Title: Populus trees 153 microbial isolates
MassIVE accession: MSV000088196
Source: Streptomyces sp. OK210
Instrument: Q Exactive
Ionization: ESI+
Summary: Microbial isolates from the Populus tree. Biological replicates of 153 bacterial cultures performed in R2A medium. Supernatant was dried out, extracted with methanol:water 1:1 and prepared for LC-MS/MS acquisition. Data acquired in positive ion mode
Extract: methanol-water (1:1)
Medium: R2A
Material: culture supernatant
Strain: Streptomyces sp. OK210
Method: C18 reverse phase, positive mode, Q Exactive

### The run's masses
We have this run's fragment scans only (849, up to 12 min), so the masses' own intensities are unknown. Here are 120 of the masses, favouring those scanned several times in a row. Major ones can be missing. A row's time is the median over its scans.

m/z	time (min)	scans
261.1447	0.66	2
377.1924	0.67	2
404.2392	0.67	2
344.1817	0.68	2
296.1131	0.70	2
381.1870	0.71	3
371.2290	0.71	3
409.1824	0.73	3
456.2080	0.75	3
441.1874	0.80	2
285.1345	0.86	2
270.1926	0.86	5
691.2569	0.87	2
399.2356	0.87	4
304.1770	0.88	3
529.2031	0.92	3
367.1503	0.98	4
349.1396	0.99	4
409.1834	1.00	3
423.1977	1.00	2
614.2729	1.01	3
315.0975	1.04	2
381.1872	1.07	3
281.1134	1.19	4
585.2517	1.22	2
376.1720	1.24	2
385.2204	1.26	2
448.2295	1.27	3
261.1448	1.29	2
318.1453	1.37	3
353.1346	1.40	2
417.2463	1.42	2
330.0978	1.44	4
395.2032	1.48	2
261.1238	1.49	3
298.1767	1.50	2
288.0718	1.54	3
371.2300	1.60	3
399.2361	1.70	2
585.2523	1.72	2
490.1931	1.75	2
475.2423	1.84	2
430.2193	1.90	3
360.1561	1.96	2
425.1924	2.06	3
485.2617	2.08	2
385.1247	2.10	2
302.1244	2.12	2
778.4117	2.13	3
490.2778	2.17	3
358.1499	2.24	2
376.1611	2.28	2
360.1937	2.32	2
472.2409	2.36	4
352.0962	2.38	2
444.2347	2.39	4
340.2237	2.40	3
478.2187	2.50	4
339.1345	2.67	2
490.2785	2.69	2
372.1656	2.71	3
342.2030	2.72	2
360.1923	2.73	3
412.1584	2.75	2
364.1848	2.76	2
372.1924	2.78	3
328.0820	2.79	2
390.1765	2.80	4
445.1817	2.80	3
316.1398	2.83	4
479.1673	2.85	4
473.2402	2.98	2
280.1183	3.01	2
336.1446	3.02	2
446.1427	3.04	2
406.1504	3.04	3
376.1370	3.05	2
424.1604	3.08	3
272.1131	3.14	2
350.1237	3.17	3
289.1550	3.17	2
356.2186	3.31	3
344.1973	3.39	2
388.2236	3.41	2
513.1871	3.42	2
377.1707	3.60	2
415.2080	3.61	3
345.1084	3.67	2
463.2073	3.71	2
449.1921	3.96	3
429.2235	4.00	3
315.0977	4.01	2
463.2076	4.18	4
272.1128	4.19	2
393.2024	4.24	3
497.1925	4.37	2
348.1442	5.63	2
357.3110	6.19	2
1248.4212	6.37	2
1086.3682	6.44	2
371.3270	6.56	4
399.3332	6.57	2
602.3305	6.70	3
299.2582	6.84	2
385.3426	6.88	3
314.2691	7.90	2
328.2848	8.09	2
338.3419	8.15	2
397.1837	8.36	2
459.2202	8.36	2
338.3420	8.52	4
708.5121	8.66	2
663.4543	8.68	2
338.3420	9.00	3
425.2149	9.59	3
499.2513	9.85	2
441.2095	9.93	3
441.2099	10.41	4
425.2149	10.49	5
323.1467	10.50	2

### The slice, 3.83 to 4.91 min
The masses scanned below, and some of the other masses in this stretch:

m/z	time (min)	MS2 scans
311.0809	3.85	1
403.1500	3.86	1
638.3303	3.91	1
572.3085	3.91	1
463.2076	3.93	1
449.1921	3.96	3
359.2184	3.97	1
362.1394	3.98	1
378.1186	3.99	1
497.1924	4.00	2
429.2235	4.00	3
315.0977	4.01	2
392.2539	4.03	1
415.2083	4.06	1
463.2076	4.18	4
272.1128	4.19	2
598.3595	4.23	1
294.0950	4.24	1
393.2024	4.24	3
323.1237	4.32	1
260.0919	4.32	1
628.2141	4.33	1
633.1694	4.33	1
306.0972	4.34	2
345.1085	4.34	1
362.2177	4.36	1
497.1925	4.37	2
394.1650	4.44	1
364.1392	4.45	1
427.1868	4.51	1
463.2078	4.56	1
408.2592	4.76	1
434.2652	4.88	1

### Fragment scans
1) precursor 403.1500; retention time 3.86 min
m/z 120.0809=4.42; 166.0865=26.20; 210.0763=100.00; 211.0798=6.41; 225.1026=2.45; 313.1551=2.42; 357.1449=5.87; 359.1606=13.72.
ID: Ion C20H23N2O7+, likely [M+H]+ of C20H22N2O7; structure open. (p = 0.89). Class: Carboxylic acids and derivatives.
Peaks:
m/z 166.0865 C9H12NO2+
m/z 210.0763 C10H12NO4+
m/z 357.1449 C19H21N2O5+ (CH2O2 lost)
m/z 359.1606 C19H23N2O5+ (CO2 lost)

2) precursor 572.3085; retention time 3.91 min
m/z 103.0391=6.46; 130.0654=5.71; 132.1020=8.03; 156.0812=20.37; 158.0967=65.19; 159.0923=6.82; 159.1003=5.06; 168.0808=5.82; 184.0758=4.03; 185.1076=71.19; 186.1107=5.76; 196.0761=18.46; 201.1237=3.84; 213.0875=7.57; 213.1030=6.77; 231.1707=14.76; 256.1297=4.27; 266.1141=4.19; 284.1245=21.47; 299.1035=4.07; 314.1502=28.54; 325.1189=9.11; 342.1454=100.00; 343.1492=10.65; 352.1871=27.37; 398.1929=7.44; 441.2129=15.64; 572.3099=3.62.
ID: Ion C29H42N5O7+, likely [M+H]+ of C29H41N5O7; structure open. (p = 0.95).
Peaks:
m/z 103.0391 C4H7O3+
m/z 130.0654 C9H8N+
m/z 132.1020 C6H14NO2+
m/z 156.0812 C11H10N+
m/z 158.0967 C11H12N+
m/z 159.0923 C10H11N2+
m/z 168.0808 C12H10N+
m/z 184.0758 C12H10NO+
m/z 185.1076 C12H13N2+
m/z 196.0761 C13H10NO+
m/z 213.0875 C9H13N2O4+
m/z 213.1030 C13H13N2O+
m/z 231.1707 C11H23N2O3+
m/z 256.1297 C11H18N3O4+
m/z 266.1141 C12H16N3O4+
m/z 284.1245 C12H18N3O5+
m/z 299.1035 C16H15N2O4+
m/z 314.1502 C17H20N3O3+
m/z 325.1189 C18H17N2O4+
m/z 342.1454 C18H20N3O4+
m/z 352.1871 C17H26N3O5+
m/z 398.1929 C18H28N3O7+
m/z 441.2129 C23H29N4O5+
m/z 572.3099 precursor

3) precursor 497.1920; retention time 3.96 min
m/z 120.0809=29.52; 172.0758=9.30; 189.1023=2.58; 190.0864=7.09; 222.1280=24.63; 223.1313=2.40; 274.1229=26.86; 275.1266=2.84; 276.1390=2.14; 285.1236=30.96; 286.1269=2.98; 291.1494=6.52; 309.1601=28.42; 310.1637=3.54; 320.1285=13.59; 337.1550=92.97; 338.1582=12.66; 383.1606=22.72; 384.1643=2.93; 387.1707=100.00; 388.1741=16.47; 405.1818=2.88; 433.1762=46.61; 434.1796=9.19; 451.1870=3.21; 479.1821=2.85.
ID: Ion C26H29N2O8+, likely [M+H]+ of C26H28N2O8; structure open. (p = 0.95). Class: Carboxylic acids and derivatives.
Peaks:
m/z 172.0758 C11H10NO+
m/z 190.0864 C11H12NO2+
m/z 222.1280 C16H16N+
m/z 274.1229 C19H16NO+
m/z 285.1236 C16H17N2O3+
m/z 291.1494 C19H19N2O+
m/z 309.1601 C19H21N2O2+
m/z 320.1285 C20H18NO3+
m/z 337.1550 C20H21N2O3+
m/z 383.1606 C21H23N2O5+
m/z 387.1707 C24H23N2O3+
m/z 433.1762 C25H25N2O5+ (CH2O2 + H2O lost)

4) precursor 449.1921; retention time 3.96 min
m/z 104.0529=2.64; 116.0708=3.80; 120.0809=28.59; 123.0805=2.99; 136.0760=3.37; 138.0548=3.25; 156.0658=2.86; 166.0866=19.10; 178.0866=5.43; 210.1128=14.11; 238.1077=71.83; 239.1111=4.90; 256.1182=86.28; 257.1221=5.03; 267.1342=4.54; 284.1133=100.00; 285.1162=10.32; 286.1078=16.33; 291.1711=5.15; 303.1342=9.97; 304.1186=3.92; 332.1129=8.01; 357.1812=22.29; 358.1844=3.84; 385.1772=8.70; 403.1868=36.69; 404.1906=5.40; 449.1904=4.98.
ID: Ion C22H29N2O8+, likely [M+H]+ of C22H28N2O8; structure open. (p = 0.87). Class: Carboxylic acids and derivatives.
Peaks:
m/z 166.0866 C9H12NO2+
m/z 178.0866 C10H12NO2+
m/z 210.1128 C11H16NO3+
m/z 238.1077 C12H16NO4+
m/z 256.1182 C12H18NO5+
m/z 267.1342 C13H19N2O4+
m/z 284.1133 C13H18NO6+
m/z 286.1078 C16H16NO4+
m/z 291.1711 C16H23N2O3+
m/z 303.1342 C16H19N2O4+
m/z 332.1129 C17H18NO6+
m/z 357.1812 C20H25N2O4+ (C2H4O4 lost)
m/z 385.1772 C21H25N2O5+ (CH2O2 + H2O lost)
m/z 403.1868 C21H27N2O6+ (CH2O2 lost)
m/z 449.1904 precursor

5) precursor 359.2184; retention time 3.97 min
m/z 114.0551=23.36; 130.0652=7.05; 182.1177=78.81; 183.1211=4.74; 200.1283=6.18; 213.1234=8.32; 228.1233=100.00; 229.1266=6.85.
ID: Ion C17H31N2O6+, likely [M+H]+ of C17H30N2O6; structure open. (p = 0.97). Class: Carboxylic acids and derivatives.
Peaks:
m/z 114.0551 C5H8NO2+
m/z 130.0652 C9H8N+
m/z 182.1177 C10H16NO2+
m/z 200.1283 C10H18NO3+
m/z 213.1234 C10H17N2O3+
m/z 228.1233 C11H18NO4+

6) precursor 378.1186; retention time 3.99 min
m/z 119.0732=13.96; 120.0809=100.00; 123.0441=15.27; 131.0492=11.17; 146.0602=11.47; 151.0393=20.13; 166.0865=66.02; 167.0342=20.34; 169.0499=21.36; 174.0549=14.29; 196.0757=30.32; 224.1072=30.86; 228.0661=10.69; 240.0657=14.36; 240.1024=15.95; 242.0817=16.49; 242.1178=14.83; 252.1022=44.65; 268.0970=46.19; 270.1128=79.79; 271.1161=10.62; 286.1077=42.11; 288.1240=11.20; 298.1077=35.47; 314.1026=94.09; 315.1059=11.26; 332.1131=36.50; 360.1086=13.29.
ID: Ion formula C18H20NO8+; adduct and structure open. (p = 1.00). Class: Carboxylic acids and derivatives.
Peaks:
m/z 119.0732 C8H9N+•
m/z 123.0441 C7H7O2+
m/z 131.0492 C9H7O+
m/z 146.0602 C9H8NO+
m/z 151.0393 C8H7O3+
m/z 166.0865 C9H12NO2+
m/z 167.0342 C8H7O4+
m/z 169.0499 C8H9O4+
m/z 174.0549 C10H8NO2+
m/z 196.0757 C13H10NO+
m/z 224.1072 C15H14NO+
m/z 228.0661 C13H10NO3+
m/z 240.0657 C14H10NO3+
m/z 240.1024 C15H14NO2+
m/z 242.0817 C14H12NO3+
m/z 242.1178 C15H16NO2+
m/z 252.1022 C16H14NO2+
m/z 268.0970 C16H14NO3+
m/z 270.1128 C16H16NO3+
m/z 286.1077 C16H16NO4+ (C2H4O4 lost)
m/z 288.1240 C16H18NO4+ (C2H2O4 lost)
m/z 298.1077 C17H16NO4+ (CH4O4 lost)
m/z 314.1026 C17H16NO5+ (CH2O2 + H2O lost)
m/z 332.1131 C17H18NO6+ (CH2O2 lost)
m/z 360.1086 C18H18NO7+ (H2O lost)

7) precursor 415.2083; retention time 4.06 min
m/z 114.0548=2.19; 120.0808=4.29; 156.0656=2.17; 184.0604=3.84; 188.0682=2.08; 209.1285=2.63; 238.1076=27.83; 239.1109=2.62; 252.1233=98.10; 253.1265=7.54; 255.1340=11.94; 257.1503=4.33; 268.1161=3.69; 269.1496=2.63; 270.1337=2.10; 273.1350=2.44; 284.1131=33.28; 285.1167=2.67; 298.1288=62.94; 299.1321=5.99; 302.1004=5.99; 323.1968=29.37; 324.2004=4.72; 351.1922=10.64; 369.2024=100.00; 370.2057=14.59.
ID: Ion C19H31N2O8+, likely [M+H]+ of C19H30N2O8; structure open. (p = 0.86).
Peaks:
m/z 238.1076 C12H16NO4+
m/z 252.1233 C13H18NO4+
m/z 255.1340 C12H19N2O4+
m/z 257.1503 C12H21N2O4+
m/z 284.1131 C13H18NO6+
m/z 298.1288 C14H20NO6+
m/z 323.1968 C17H27N2O4+ (C2H4O4 lost)
m/z 351.1922 C18H27N2O5+ (CH2O2 + H2O lost)
m/z 369.2024 C18H29N2O6+ (CH2O2 lost)

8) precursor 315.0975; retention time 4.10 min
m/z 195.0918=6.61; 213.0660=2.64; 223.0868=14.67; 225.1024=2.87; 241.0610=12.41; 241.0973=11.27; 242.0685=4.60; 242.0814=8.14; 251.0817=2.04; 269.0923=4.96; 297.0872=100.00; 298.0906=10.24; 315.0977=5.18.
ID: Ion C16H15N2O5+, likely [M+H]+ of C16H14N2O5; structure open. (p = 0.97).
Peaks:
m/z 195.0918 C13H11N2+
m/z 223.0868 C14H11N2O+ (C2H4O4 lost)
m/z 241.0610 C13H9N2O3+ (C3H6O2 lost)
m/z 241.0973 C14H13N2O2+ (C2H2O3 lost)
m/z 242.0814 C14H12NO3+ (C2H3NO2 lost)
m/z 269.0923 C15H13N2O3+ (CH2O2 lost)
m/z 297.0872 C16H13N2O4+ (H2O lost)
m/z 315.0977 precursor

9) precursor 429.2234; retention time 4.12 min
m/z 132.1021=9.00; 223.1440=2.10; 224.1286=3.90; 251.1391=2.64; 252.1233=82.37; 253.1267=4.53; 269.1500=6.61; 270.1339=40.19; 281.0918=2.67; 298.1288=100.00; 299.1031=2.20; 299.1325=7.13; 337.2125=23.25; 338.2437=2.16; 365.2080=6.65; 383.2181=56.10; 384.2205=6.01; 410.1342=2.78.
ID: Ion C20H33N2O8+, likely [M+H]+ of C20H32N2O8; structure open. (p = 0.98). Class: Carboxylic acids and derivatives.
Peaks:
m/z 132.1021 C6H14NO2+
m/z 252.1233 C13H18NO4+
m/z 269.1500 C13H21N2O4+
m/z 270.1339 C13H20NO5+
m/z 298.1288 C14H20NO6+
m/z 337.2125 C18H29N2O4+ (C2H4O4 lost)
m/z 365.2080 C19H29N2O5+ (CH2O2 + H2O lost)
m/z 383.2181 C19H31N2O6+ (CH2O2 lost)

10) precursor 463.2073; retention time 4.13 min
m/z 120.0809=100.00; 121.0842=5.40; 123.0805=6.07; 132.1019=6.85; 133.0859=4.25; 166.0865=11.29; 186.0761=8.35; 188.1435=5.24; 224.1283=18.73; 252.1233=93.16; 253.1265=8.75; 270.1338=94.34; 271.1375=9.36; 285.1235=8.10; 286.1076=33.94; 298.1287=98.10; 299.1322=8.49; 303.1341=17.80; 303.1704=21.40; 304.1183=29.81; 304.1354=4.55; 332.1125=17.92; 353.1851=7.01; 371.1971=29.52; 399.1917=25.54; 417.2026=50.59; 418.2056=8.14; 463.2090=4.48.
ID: Ion C23H31N2O8+, likely [M+H]+ of C23H30N2O8; structure open. (p = 0.96). Class: Carboxylic acids and derivatives.
Peaks:
m/z 123.0805 C8H11O+
m/z 132.1019 C6H14NO2+
m/z 133.0859 C6H13O3+
m/z 166.0865 C9H12NO2+
m/z 186.0761 C8H12NO4+
m/z 188.1435 C13H18N+
m/z 224.1283 C12H18NO3+
m/z 252.1233 C13H18NO4+
m/z 270.1338 C13H20NO5+
m/z 285.1235 C16H17N2O3+
m/z 286.1076 C16H16NO4+
m/z 298.1287 C14H20NO6+
m/z 303.1341 C16H19N2O4+
m/z 303.1704 C17H23N2O3+
m/z 304.1183 C16H18NO5+
m/z 332.1125 C17H18NO6+
m/z 353.1851 C21H25N2O3+
m/z 371.1971 C21H27N2O4+ (C2H4O4 lost)
m/z 399.1917 C22H27N2O5+ (CH2O2 + H2O lost)
m/z 417.2026 C22H29N2O6+ (CH2O2 lost)
m/z 463.2090 precursor

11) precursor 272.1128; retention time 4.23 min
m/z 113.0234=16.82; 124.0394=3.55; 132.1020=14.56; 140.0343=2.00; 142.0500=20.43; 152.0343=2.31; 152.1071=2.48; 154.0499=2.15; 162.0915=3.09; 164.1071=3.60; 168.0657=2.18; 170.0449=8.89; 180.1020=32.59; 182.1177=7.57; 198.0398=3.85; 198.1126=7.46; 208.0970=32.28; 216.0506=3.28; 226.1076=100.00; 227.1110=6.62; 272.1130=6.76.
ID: Ion C12H18NO6+, likely [M+H]+ of C12H17NO6; structure open. (p = 0.96). Class: Carboxylic acids and derivatives.
Peaks:
m/z 113.0234 C5H5O3+
m/z 132.1020 C6H14NO2+
m/z 142.0500 C6H8NO3+
m/z 170.0449 C7H8NO4+
m/z 180.1020 C10H14NO2+ (C2H4O4 lost)
m/z 182.1177 C10H16NO2+ (C2H2O4 lost)
m/z 198.1126 C10H16NO3+ (C2H2O3 lost)
m/z 208.0970 C11H14NO3+ (CH2O2 + H2O lost)
m/z 226.1076 C11H16NO4+ (CH2O2 lost)
m/z 272.1130 precursor

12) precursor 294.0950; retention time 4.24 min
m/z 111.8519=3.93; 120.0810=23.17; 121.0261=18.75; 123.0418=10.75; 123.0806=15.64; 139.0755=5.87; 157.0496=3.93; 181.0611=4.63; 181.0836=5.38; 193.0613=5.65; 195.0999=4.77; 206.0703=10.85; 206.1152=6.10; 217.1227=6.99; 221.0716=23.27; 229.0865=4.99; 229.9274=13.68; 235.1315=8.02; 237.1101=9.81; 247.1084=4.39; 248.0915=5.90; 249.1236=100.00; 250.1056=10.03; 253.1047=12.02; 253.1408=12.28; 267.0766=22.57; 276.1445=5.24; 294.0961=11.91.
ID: Elutes with scan 11, and the two masses fit one molecule, C12H17NO6, as [M+H]+ there and [M+Na]+ here. The ion is then C12H17NNaO6+.

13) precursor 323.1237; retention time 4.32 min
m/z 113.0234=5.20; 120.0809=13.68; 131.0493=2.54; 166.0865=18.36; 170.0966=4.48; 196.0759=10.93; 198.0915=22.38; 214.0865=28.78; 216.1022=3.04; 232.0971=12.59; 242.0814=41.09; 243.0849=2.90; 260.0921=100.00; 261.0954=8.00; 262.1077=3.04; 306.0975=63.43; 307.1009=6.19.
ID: Ion formula C15H19N2O6+; adduct and structure open. (p = 1.00). Class: Carboxylic acids and derivatives.
Peaks:
m/z 113.0234 C5H5O3+
m/z 166.0865 C9H12NO2+
m/z 170.0966 C12H12N+
m/z 196.0759 C13H10NO+
m/z 198.0915 C13H12NO+
m/z 214.0865 C13H12NO2+
m/z 232.0971 C13H14NO3+ (C2H5NO3 lost)
m/z 242.0814 C14H12NO3+
m/z 260.0921 C14H14NO4+ (CH5NO2 lost)
m/z 306.0975 C15H16NO6+ (NH3 lost)

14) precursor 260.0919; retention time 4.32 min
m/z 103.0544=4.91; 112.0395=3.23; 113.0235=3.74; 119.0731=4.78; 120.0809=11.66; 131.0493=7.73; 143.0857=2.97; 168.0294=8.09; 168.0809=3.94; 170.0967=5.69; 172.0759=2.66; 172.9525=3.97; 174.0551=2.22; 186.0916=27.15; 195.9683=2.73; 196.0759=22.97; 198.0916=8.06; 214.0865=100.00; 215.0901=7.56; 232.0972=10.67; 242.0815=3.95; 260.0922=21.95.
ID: Ion formula C14H14NO4+; adduct and structure open. (p = 1.00). Class: Carboxylic acids and derivatives.
Peaks:
m/z 103.0544 C8H7+
m/z 131.0493 C9H7O+
m/z 168.0294 C7H6NO4+ (C7H8 lost)
m/z 170.0967 C12H12N+ (C2H2O4 lost)
m/z 186.0916 C12H12NO+ (C2H2O3 lost)
m/z 196.0759 C13H10NO+ (CH2O2 + H2O lost)
m/z 198.0916 C13H12NO+ (CH2O3 lost)
m/z 214.0865 C13H12NO2+ (CH2O2 lost)
m/z 232.0972 C13H14NO3+ (CO lost)
m/z 260.0922 precursor

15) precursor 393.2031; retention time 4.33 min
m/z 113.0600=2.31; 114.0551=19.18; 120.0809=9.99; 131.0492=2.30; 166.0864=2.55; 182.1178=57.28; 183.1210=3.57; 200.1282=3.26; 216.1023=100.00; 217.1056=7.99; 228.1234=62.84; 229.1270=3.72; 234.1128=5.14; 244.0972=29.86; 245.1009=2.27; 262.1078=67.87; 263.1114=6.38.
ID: Ion C20H29N2O6+, likely [M+H]+ of C20H28N2O6; structure open. (p = 0.99). Class: Carboxylic acids and derivatives.
Peaks:
m/z 114.0551 C5H8NO2+
m/z 182.1178 C10H16NO2+
m/z 216.1023 C13H14NO2+
m/z 228.1234 C11H18NO4+
m/z 234.1128 C13H16NO3+
m/z 244.0972 C14H14NO3+
m/z 262.1078 C14H16NO4+

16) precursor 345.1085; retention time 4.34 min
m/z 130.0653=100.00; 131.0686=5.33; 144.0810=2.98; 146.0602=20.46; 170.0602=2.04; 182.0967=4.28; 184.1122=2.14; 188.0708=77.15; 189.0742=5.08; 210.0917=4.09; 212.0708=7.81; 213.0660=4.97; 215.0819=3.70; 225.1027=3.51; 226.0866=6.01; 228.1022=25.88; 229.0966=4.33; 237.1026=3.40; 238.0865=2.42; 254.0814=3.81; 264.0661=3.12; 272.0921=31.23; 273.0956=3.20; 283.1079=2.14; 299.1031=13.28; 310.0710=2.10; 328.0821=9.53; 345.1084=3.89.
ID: Ion C17H17N2O6+, likely [M+H]+ of C17H16N2O6; structure open. (p = 0.99).
Peaks:
m/z 130.0653 C9H8N+
m/z 146.0602 C9H8NO+
m/z 182.0967 C13H12N+
m/z 188.0708 C11H10NO2+
m/z 210.0917 C14H12NO+
m/z 212.0708 C13H10NO2+
m/z 213.0660 C12H9N2O2+
m/z 226.0866 C14H12NO2+
m/z 228.1022 C14H14NO2+
m/z 229.0966 C13H13N2O2+
m/z 272.0921 C15H14NO4+ (C2H3NO2 lost)
m/z 299.1031 C16H15N2O4+ (CH2O2 lost)
m/z 328.0821 C17H14NO6+ (NH3 lost)
m/z 345.1084 precursor

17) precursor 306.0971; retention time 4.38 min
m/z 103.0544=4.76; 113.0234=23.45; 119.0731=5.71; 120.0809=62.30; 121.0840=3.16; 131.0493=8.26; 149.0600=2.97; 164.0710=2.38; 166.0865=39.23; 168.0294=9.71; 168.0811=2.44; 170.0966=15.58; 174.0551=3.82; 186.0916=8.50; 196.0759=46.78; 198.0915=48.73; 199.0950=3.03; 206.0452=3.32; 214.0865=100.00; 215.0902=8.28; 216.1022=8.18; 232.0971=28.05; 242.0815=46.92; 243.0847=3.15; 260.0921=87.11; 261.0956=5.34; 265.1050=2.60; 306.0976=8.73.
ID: Ion formula C15H16NO6+; adduct and structure open. (p = 1.00). Class: Carboxylic acids and derivatives.
Peaks:
m/z 103.0544 C8H7+
m/z 113.0234 C5H5O3+
m/z 131.0493 C9H7O+
m/z 166.0865 C9H12NO2+
m/z 168.0294 C7H6NO4+
m/z 170.0966 C12H12N+
m/z 186.0916 C12H12NO+
m/z 196.0759 C13H10NO+
m/z 198.0915 C13H12NO+
m/z 214.0865 C13H12NO2+ (C2H4O4 lost)
m/z 216.1022 C13H14NO2+ (C2H2O4 lost)
m/z 232.0971 C13H14NO3+ (C2H2O3 lost)
m/z 242.0815 C14H12NO3+ (CH2O2 + H2O lost)
m/z 260.0921 C14H14NO4+ (CH2O2 lost)
m/z 306.0976 precursor

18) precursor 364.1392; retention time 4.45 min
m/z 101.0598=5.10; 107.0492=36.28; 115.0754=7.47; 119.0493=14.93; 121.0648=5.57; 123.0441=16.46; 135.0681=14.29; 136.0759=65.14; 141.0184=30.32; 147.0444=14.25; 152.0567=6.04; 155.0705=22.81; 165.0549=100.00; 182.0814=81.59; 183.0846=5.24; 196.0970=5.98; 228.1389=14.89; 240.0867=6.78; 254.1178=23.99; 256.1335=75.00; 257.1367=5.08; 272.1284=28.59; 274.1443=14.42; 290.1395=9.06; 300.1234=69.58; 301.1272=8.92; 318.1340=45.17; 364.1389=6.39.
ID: Ion formula C18H22NO7+; adduct and structure open. (p = 1.00). Class: Carboxylic acids and derivatives.
Peaks:
m/z 101.0598 C5H9O2+
m/z 107.0492 C7H7O+
m/z 115.0754 C6H11O2+
m/z 119.0493 C8H7O+
m/z 121.0648 C8H9O+
m/z 123.0441 C7H7O2+
m/z 135.0681 C8H9NO+•
m/z 136.0759 C8H10NO+
m/z 141.0184 C6H5O4+
m/z 147.0444 C9H7O2+
m/z 155.0705 C8H11O3+
m/z 165.0549 C9H9O3+
m/z 182.0814 C9H12NO3+
m/z 196.0970 C10H14NO3+
m/z 228.1389 C15H18NO+
m/z 240.0867 C11H14NO5+
m/z 254.1178 C16H16NO2+
m/z 256.1335 C16H18NO2+
m/z 272.1284 C16H18NO3+ (C2H4O4 lost)
m/z 274.1443 C16H20NO3+ (C2H2O4 lost)
m/z 290.1395 C16H20NO4+ (C2H2O3 lost)
m/z 300.1234 C17H18NO4+ (CH2O2 + H2O lost)
m/z 318.1340 C17H20NO5+ (CH2O2 lost)
m/z 364.1389 precursor

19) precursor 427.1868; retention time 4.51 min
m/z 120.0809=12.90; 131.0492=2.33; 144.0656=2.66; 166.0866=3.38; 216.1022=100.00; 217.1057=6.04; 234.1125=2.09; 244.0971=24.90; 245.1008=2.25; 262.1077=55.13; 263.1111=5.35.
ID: Ion C23H27N2O6+, likely [M+H]+ of C23H26N2O6; structure open. (p = 0.99). Class: Carboxylic acids and derivatives.
Peaks:
m/z 216.1022 C13H14NO2+
m/z 244.0971 C14H14NO3+
m/z 262.1077 C14H16NO4+
Structure candidates for C23H26N2O6 [M+H]+, most likely first:
O=C(CCCC(=O)NC(Cc1ccccc1)C(=O)O)NC(Cc1ccccc1)C(=O)O (in silico): 0.12
not listed: 0.88

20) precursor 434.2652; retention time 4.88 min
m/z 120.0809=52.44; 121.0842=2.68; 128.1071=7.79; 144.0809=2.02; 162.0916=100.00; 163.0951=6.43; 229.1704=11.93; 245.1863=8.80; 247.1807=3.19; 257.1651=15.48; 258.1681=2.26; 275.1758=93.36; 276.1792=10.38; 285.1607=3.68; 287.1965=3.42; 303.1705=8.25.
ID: Ion C23H36N3O5+, likely [M+H]+ of C23H35N3O5; structure open. (p = 0.99).
Peaks:
m/z 128.1071 C7H14NO+
m/z 162.0916 C10H12NO+
m/z 229.1704 C15H21N2+
m/z 245.1863 C12H25N2O3+
m/z 257.1651 C16H21N2O+
m/z 275.1758 C16H23N2O2+
m/z 303.1705 C17H23N2O3+

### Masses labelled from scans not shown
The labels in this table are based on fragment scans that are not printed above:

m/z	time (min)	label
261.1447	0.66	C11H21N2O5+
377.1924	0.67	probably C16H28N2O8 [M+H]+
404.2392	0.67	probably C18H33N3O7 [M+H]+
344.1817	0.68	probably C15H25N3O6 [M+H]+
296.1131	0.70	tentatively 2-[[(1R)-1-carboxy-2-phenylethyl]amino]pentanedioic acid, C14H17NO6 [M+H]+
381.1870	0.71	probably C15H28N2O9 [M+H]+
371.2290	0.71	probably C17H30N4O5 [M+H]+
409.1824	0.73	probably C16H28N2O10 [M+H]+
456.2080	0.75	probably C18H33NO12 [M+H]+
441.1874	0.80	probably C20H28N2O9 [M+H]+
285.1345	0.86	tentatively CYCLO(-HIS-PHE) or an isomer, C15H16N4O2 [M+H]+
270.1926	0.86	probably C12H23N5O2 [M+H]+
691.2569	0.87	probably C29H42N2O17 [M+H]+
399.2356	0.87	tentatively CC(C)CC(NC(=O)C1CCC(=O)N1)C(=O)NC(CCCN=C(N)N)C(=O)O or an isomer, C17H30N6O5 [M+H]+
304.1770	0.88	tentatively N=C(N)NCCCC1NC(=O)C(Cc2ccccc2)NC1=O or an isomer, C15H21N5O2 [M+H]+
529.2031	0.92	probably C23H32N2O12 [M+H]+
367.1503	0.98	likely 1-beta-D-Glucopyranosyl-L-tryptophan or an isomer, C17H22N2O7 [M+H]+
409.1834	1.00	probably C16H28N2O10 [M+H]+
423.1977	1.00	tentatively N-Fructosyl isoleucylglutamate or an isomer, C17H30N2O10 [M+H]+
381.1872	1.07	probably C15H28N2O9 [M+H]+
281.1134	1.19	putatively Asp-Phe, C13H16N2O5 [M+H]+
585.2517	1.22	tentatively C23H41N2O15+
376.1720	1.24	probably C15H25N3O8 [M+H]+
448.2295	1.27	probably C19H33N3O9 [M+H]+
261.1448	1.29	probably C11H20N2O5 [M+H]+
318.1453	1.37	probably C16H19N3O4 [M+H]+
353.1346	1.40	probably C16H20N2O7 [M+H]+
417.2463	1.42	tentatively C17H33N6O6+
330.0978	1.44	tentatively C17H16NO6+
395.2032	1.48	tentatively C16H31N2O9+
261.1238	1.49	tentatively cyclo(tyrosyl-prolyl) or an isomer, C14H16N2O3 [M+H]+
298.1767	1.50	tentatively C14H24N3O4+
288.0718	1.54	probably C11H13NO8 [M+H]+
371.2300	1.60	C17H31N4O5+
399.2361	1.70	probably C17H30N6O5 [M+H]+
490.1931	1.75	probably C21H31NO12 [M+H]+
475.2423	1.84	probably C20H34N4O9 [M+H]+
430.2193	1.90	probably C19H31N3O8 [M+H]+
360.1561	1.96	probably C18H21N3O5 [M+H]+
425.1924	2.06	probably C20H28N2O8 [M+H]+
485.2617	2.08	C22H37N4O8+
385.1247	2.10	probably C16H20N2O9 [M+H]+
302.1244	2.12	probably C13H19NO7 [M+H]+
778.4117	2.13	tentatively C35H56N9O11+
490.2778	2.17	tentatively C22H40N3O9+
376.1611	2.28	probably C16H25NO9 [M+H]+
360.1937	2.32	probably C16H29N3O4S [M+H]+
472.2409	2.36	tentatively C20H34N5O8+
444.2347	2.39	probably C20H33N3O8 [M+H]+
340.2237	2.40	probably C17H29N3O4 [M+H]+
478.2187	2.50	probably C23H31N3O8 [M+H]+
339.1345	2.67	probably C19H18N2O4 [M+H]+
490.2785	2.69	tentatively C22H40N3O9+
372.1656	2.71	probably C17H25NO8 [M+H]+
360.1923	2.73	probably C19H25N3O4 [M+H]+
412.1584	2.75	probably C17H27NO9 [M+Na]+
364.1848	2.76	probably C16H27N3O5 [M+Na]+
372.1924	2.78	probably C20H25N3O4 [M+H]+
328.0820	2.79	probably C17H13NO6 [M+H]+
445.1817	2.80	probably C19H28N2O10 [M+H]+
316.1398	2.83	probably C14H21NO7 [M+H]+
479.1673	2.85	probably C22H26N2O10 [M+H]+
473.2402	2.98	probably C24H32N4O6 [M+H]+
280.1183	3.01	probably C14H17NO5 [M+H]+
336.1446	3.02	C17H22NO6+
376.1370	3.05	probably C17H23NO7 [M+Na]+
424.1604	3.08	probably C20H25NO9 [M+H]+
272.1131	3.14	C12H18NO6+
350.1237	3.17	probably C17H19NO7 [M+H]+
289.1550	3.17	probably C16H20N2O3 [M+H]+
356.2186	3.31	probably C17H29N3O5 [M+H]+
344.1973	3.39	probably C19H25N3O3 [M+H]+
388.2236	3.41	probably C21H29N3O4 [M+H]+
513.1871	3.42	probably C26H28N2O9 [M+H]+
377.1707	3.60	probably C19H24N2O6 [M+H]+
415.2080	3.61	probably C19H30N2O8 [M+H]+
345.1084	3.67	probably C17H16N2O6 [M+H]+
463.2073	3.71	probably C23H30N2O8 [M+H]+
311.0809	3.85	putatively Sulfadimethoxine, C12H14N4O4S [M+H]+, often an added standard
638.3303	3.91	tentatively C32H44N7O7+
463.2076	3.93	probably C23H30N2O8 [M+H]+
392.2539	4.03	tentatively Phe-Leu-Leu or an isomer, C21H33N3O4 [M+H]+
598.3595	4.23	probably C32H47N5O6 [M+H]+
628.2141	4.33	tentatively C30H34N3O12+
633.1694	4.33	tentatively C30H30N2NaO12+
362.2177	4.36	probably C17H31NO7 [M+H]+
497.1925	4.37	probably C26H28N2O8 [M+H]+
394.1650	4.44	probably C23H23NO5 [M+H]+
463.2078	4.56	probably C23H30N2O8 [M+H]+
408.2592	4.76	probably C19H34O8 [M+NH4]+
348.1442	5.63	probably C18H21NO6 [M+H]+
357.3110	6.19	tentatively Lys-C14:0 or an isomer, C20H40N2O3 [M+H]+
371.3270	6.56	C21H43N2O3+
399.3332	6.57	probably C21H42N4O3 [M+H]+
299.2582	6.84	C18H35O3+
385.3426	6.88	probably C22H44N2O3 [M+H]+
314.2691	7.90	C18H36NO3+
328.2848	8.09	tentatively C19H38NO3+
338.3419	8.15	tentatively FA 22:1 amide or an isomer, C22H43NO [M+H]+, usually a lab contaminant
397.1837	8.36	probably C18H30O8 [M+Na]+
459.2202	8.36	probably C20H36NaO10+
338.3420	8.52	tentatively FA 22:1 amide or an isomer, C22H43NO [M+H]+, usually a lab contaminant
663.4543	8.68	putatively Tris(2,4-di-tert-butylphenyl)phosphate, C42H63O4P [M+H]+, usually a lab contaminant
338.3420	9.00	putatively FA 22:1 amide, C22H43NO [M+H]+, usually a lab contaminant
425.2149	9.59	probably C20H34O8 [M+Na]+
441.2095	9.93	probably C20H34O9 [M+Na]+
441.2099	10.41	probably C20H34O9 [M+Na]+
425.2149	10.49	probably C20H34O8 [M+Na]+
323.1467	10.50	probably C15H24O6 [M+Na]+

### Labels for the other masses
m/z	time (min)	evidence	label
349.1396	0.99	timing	probably [M+H-H2O]+ of the molecule that gives 367.1503 (likely 1-beta-D-Glucopyranosyl-L-tryptophan or an isomer)
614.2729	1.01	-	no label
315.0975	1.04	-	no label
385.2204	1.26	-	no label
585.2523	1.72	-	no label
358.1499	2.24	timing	probably [M+H-H2O]+ of the molecule that gives 376.1611 (C16H25NO9)
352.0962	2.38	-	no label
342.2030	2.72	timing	probably [M+H]+ of the molecule that gives 364.1848 (C16H27N3O5)
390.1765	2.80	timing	probably [M+H]+ of the molecule that gives 412.1584 (C17H27NO9)
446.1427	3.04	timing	probably [M+Na]+ of the molecule that gives 424.1604 (C20H25NO9)
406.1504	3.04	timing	probably [M+H-H2O]+ of the molecule that gives 424.1604 (C20H25NO9)
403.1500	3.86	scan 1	probably C20H22N2O7 [M+H]+
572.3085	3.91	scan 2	probably C29H41N5O7 [M+H]+
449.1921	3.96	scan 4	probably C22H28N2O8 [M+H]+
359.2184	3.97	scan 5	probably C17H30N2O6 [M+H]+
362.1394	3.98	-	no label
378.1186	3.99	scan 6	C18H20NO8+
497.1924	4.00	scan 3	probably C26H28N2O8 [M+H]+
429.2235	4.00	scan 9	probably C20H32N2O8 [M+H]+
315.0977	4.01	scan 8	probably C16H14N2O5 [M+H]+
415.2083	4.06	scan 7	probably C19H30N2O8 [M+H]+
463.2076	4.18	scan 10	probably C23H30N2O8 [M+H]+
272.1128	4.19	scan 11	probably C12H17NO6 [M+H]+
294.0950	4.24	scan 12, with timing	probably [M+Na]+ of the molecule that gives 272.1128 (C12H17NO6)
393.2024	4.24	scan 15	probably C20H28N2O6 [M+H]+
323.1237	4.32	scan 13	C15H19N2O6+
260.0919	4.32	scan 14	C14H14NO4+
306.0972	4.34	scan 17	C15H16NO6+
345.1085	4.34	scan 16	probably C17H16N2O6 [M+H]+
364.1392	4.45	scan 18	C18H22NO7+
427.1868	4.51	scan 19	probably C23H26N2O6 [M+H]+
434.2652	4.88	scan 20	probably C23H35N3O5 [M+H]+
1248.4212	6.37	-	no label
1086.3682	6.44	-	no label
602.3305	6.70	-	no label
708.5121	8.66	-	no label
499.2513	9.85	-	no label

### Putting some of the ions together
- At 0.98 min, 2 masses probably come from one molecule, likely 1-beta-D-Glucopyranosyl-L-tryptophan or an isomer (C17H22N2O7): 367.1503 [M+H]+ and 349.1396 [M+H-H2O]+.
- At 2.28 min, 2 masses probably come from one molecule, C16H25NO9: 376.1611 [M+H]+ and 358.1499 [M+H-H2O]+.
- At 2.75 min, 2 masses probably come from one molecule, C17H27NO9: 412.1584 [M+Na]+ and 390.1765 [M+H]+.
- At 2.76 min, 2 masses probably come from one molecule, C16H27N3O5: 364.1848 [M+Na]+ and 342.2030 [M+H]+.
- At 3.08 min, 3 masses probably come from one molecule, C20H25NO9: 424.1604 [M+H]+, 446.1427 [M+Na]+ and 406.1504 [M+H-H2O]+.
- At 4.19 min, 2 masses probably come from one molecule, C12H17NO6: 272.1128 [M+H]+ and 294.0950 [M+Na]+.